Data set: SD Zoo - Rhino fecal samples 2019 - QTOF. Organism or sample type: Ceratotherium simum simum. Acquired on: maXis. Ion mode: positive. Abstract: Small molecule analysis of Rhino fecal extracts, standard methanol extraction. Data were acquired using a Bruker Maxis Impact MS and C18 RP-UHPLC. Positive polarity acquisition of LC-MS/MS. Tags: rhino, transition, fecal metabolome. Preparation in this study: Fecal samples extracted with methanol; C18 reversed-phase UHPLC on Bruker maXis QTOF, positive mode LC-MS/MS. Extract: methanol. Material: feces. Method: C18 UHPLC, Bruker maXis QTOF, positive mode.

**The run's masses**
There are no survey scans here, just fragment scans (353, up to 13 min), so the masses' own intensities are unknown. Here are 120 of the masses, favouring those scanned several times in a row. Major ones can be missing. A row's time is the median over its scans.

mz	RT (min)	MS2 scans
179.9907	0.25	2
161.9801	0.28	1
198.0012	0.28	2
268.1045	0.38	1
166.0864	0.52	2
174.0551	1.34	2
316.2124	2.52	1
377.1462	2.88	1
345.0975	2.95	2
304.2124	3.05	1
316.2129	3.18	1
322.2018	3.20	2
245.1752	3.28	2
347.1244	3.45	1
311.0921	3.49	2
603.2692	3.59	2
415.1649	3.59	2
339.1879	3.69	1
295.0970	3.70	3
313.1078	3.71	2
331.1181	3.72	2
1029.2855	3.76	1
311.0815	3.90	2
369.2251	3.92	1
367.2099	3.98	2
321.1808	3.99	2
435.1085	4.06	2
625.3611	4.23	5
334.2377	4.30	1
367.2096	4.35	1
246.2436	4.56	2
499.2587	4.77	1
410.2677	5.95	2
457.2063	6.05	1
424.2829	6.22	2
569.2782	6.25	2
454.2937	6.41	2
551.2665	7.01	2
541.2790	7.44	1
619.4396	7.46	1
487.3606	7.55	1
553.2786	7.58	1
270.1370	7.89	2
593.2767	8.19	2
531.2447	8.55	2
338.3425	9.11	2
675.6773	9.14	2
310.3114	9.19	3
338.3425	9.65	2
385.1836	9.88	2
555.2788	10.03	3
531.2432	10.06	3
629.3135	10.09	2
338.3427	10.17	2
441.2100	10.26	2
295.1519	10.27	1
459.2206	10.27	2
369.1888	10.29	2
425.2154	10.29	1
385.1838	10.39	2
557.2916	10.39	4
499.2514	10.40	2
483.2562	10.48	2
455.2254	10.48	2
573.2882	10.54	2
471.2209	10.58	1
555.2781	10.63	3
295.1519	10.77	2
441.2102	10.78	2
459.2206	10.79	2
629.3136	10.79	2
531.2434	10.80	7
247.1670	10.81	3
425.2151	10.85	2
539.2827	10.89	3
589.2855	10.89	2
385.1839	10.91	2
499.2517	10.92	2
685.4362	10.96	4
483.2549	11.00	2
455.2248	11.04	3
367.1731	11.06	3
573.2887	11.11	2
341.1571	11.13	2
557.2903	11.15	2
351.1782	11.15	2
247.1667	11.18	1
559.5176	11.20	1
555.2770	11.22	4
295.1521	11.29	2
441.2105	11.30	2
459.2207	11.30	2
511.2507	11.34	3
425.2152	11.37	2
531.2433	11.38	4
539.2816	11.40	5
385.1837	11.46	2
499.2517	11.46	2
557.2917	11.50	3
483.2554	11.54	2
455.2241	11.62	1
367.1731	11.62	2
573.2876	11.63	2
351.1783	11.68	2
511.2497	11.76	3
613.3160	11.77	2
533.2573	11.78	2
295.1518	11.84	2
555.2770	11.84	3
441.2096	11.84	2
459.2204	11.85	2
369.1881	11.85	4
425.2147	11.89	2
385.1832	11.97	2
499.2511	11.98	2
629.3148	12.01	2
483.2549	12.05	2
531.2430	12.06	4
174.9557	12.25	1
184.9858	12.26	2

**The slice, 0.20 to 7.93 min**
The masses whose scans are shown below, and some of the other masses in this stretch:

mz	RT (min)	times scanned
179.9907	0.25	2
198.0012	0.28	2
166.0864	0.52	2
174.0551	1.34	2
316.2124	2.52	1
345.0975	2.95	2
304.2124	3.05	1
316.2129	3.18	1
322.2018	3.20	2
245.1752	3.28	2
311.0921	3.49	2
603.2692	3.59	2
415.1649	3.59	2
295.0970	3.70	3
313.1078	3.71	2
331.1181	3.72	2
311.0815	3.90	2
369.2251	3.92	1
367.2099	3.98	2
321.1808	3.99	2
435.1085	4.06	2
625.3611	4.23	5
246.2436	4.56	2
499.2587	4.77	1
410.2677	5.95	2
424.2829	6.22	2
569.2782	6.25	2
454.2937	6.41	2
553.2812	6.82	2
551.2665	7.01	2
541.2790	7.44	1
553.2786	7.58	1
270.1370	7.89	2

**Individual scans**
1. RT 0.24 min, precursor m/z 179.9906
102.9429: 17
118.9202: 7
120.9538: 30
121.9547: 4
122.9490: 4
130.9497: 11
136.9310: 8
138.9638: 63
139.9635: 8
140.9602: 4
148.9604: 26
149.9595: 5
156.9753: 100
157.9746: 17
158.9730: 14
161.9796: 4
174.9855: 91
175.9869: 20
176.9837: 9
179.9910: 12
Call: Reads as inorganic or metal-containing ion. Estimated probability 0.80.

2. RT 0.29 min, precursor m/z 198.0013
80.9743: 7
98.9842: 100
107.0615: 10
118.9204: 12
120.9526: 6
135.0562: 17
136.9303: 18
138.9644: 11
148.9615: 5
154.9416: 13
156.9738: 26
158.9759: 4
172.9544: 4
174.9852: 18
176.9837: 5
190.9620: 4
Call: Reads as inorganic or metal-containing ion. Estimated probability 0.80.

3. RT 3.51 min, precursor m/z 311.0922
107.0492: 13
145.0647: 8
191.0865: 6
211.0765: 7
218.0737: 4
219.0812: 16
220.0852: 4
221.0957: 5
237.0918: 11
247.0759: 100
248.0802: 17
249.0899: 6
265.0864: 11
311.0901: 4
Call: Ion C18H15O5+, likely [M+H]+ of C18H14O5; structure open. Estimated probability 0.88.
Fragment ions: 311.0901 precursor | 265.0864 C17H13O3+ (CH2O2 lost) | 249.0899 C17H13O2+ (CH2O3 lost) | 247.0759 C17H11O2+ (CH2O2 + H2O lost) | 237.0918 C16H13O2+ (C2H2O3 lost) | 221.0957 C16H13O+ (C2H2O4 lost) | 219.0812 C16H11O+ (C2H4O4 lost) | 211.0765 C14H11O2+ (C4H4O3 lost) | 191.0865 C15H11+ (C3H4O5 lost) | 145.0647 C10H9O+ (C8H6O4 lost) | 107.0492 C7H7O+

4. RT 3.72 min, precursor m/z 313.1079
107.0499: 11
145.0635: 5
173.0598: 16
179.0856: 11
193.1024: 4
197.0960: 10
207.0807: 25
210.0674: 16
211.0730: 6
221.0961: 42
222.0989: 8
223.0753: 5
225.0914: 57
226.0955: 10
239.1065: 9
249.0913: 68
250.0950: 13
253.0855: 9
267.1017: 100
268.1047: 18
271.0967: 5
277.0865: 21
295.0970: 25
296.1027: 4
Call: Ion C18H17O5+, likely [M+H]+ of C18H16O5; structure open. Estimated probability 0.90.
Fragment ions: 295.0970 C18H15O4+ (H2O lost) | 277.0865 C18H13O3+ (2 H2O lost) | 271.0967 C16H15O4+ (C2H2O lost) | 267.1017 C17H15O3+ (CH2O2 lost) | 253.0855 C16H13O3+ (C2H4O2 lost) | 249.0913 C17H13O2+ (CH2O2 + H2O lost) | 239.1065 C16H15O2+ (C2H2O3 lost) | 225.0914 C15H13O2+ (C3H4O3 lost) | 223.0753 C15H11O2+ (C3H6O3 lost) | 221.0961 C16H13O+ (C2H4O4 lost) | 207.0807 C15H11O+ (C3H6O4 lost) | 197.0960 C14H13O+ (C4H4O4 lost) | 193.1024 C15H13+ (C3H4O5 lost) | 179.0856 C14H11+ (C4H6O5 lost) | 173.0598 C11H9O2+ (C7H8O3 lost) | 107.0499 C7H7O+

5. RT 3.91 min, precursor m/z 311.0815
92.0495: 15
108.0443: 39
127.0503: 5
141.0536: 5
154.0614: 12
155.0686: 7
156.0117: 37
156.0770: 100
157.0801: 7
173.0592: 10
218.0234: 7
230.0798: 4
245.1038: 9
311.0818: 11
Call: Likely Sulfadimethoxine, COc1cc(NS(=O)(=O)c2ccc(N)cc2)nc(OC)n1 (C12H14N4O4S, [M+H]+). Estimated probability 0.79. Class: Benzene and substituted derivatives.
Candidates for C12H14N4O4S [M+H]+, with the chance of each: Sulfadimethoxine, COc1cc(NS(=O)(=O)c2ccc(N)cc2)nc(OC)n1 0.79 | sulphamoprine, COc1cc(OC)nc(NS(=O)(=O)c2ccc(N)cc2)n1 0.09 | Sulfadoxine, COc1ncnc(NS(=O)(=O)c2ccc(N)cc2)c1OC 0.05 | other 0.07
Fragment ions: 311.0818 precursor | 245.1038 C12H13N4O2+ (H2O2S lost) | 218.0234 C6H8N3O4S+ (C6H7N lost) | 156.0770 C6H10N3O2+ (C6H5NO2S lost) | 156.0117 C6H6NO2S+ (C6H9N3O2 lost) | 154.0614 C6H8N3O2+ (C6H7NO2S lost) | 127.0503 C5H7N2O2+ (C7H8N2O2S lost) | 108.0443 C6H6NO+ | 92.0495 C6H6N+

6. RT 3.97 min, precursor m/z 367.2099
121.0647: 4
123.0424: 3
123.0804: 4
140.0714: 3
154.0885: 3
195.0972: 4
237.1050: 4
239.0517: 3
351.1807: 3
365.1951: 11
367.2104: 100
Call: Ion formula probably C18H32NaO6+. This scan alone may not settle the call.

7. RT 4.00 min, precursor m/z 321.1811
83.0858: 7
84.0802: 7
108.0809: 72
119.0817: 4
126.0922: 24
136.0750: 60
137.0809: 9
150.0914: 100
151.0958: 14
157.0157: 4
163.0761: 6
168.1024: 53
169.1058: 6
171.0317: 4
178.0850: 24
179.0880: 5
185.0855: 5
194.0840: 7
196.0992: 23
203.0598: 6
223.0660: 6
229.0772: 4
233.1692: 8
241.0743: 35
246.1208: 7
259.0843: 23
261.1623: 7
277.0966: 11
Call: Ion C17H25N2O4+, likely [M+H]+ of C17H24N2O4; structure open. Estimated probability 0.86.
Fragment ions: 178.0850 C10H12NO2+ (C7H13NO2 lost) | 168.1024 C9H14NO2+ (C8H11NO2 lost) | 163.0761 C10H11O2+ (C7H14N2O2 lost) | 150.0914 C9H12NO+ (C8H13NO3 lost) | 136.0750 C8H10NO+ (C9H15NO3 lost) | 126.0922 C7H12NO+ (C10H13NO3 lost) | 119.0817 C4H11N2O2+ | 108.0809 C7H10N+ | 84.0802 C5H10N+ | 83.0858 C6H11+

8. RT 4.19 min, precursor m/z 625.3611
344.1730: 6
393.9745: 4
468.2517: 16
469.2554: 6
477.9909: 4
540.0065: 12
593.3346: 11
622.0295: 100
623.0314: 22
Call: Ion formula C34H49N4O7+; adduct and structure open. This scan alone may not settle the call. Some main peaks are unassigned, so the spectrum may be mixed.

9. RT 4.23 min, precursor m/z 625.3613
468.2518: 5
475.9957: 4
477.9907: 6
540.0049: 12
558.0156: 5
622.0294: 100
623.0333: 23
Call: Ion formula C34H49N4O7+; adduct and structure open. This scan alone may not settle the call. Some main peaks are unassigned, so the spectrum may be mixed.

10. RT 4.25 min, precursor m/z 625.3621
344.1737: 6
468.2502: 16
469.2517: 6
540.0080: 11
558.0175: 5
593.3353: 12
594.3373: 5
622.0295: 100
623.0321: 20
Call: Ion formula probably C34H49N4O7+. This scan alone may not settle the call. Some main peaks are unassigned, so the spectrum may be mixed.

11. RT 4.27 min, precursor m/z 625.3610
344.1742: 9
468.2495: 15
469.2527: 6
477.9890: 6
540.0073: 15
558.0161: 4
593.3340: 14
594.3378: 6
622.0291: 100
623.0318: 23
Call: Ion formula probably C34H49N4O7+. This scan alone may not settle the call. Some main peaks are unassigned, so the spectrum may be mixed.

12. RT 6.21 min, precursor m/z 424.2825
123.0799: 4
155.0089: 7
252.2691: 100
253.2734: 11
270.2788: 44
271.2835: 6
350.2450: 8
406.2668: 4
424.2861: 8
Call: Ion C20H43NO6P+, likely [M+H]+ of C20H42NO6P; structure open. Estimated probability 0.87. Class: Glycerophospholipids.
Fragment ions: 424.2861 precursor | 350.2450 C17H37NO4P+ (C3H6O2 lost) | 270.2788 C17H36NO+ (C3H7O5P lost) | 252.2691 C17H34N+ (C3H9O6P lost) | 123.0799 C8H11O+

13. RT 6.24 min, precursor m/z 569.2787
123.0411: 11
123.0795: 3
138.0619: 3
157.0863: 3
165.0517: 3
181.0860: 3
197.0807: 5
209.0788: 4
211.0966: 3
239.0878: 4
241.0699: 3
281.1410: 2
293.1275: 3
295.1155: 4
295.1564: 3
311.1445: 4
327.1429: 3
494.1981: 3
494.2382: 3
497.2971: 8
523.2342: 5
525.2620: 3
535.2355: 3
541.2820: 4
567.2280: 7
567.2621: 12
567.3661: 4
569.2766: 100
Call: Precursor loses CO to 541.2820, C2H6O to 523.2342.

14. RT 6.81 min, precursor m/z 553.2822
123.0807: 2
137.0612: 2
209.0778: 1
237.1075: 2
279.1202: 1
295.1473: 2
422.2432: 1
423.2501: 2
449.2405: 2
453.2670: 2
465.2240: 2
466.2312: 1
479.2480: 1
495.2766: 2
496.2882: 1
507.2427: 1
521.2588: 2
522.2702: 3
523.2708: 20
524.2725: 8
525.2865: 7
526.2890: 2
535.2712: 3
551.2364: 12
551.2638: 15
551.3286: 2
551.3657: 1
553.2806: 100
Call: Ion formula probably C30H42NaO8+. This scan alone may not settle the call. Estimated probability 0.70.
Fragment ions: 553.2806 precursor | 535.2712 C30H40NaO7+ (H2O lost) | 525.2865 C29H42NaO7+ (CO lost) | 523.2708 C29H40NaO7+ (CH2O lost) | 495.2766 C30H39O6+ | 453.2670 C28H37O5+ (C2H5NaO3 lost) | 279.1202 C13H20NaO5+ | 123.0807 C8H11O+

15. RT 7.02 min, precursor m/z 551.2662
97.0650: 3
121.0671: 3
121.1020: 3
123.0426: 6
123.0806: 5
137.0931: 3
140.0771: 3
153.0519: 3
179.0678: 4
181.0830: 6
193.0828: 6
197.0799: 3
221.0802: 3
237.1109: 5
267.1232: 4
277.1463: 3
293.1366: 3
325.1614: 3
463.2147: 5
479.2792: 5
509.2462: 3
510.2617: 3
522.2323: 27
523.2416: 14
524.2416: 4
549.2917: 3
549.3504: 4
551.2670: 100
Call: Ion C33H35N4O4+, likely [M+H]+ of C33H34N4O4; structure open. Estimated probability 0.71. Class: Tetrapyrroles and derivatives. This scan alone may not settle the call.
Candidates for C33H34N4O4 [M+H]+, with the chance of each: CCCC1=C(C)c2cc3nc(cc4[nH]c(cc5[nH]c6c(c1n2)C(=O)OC(=O)c6c5C)C(CC)C4C)C(C(C)=O)=C3C 0.12 | CCC1=C(C)C2=NC1=CC1=NC3=C(C(=O)OC(=O)C3=C1C)C1=NC(=CC3=NC(=C2)C(CC)=C3C)C(C)C1CCCO (in silico) 0.03 | other 0.85
Fragment ions: 551.2670 precursor | 509.2462 C32H33N2O4+ (CH2N2 lost) | 479.2792 C31H35N4O+ (C2O3 lost) | 463.2147 C29H27N4O2+ (C4H8O2 lost) | 325.1614 C24H21O+ | 267.1232 C15H15N4O+ | 221.0802 C12H13O4+ | 137.0931 C4H13N2O3+ | 123.0806 C8H11O+ | 121.1020 C9H13+ | 97.0650 C6H9O+

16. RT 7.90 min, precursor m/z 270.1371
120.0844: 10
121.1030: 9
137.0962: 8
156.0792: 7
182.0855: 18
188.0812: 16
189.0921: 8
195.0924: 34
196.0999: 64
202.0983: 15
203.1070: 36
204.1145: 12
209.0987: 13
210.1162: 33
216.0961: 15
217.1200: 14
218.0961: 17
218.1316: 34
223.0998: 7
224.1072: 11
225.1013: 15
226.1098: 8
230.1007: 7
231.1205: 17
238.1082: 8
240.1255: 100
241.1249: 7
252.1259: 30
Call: Precursor loses H2O to 252.1259, CH2O to 240.1255. Candidate ion formulas, none certain: C13H21ClN3O+, score 0.60. If right, neutral C13H20ClN3O, [M+H]+. If C13H21ClN3O+: assigned product ions: 252.1259 C13H19ClN3+, 240.1255 C12H19ClN3+, 226.1098 C11H17ClN3+, 223.0998 C12H16ClN2+, 204.1145 C10H19ClNO+, 202.0983 C10H17ClNO+, 137.0962 C9H13O+.

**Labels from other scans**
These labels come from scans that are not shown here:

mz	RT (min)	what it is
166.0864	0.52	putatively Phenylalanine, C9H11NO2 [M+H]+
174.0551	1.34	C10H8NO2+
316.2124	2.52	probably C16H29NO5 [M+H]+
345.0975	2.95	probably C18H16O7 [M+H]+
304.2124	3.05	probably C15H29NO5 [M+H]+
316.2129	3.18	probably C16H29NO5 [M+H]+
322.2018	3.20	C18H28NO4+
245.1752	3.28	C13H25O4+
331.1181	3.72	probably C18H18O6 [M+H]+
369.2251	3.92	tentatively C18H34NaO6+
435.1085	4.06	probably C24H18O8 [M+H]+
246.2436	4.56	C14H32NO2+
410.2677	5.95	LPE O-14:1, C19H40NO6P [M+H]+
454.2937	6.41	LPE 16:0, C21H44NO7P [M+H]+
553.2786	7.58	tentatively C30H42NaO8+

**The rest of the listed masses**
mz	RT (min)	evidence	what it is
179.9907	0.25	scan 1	probably an inorganic or metal-containing ion
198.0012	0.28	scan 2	probably an inorganic or metal-containing ion
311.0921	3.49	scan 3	probably C18H14O5 [M+H]+
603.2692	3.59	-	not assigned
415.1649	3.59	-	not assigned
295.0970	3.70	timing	probably [M+H-2H2O]+ of the molecule that gives 331.1181 (C18H18O6)
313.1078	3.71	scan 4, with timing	probably [M+H-H2O]+ of the molecule that gives 331.1181 (C18H18O6)
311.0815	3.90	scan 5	likely Sulfadimethoxine, C12H14N4O4S [M+H]+, often an added standard
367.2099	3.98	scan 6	tentatively C18H32NaO6+
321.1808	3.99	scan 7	probably C17H24N2O4 [M+H]+
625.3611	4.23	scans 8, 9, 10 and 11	probably C34H49N4O7+ (the spectrum may be mixed)
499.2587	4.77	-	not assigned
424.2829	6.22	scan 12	probably C20H42NO6P [M+H]+
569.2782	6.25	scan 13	not assigned
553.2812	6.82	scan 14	tentatively C30H42NaO8+
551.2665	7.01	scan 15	probably C33H34N4O4 [M+H]+
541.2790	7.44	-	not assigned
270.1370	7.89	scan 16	not assigned

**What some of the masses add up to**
- At 3.72 min, 3 masses probably come from one molecule, C18H18O6: 331.1181 [M+H]+, 313.1078 [M+H-H2O]+ and 295.0970 [M+H-2H2O]+.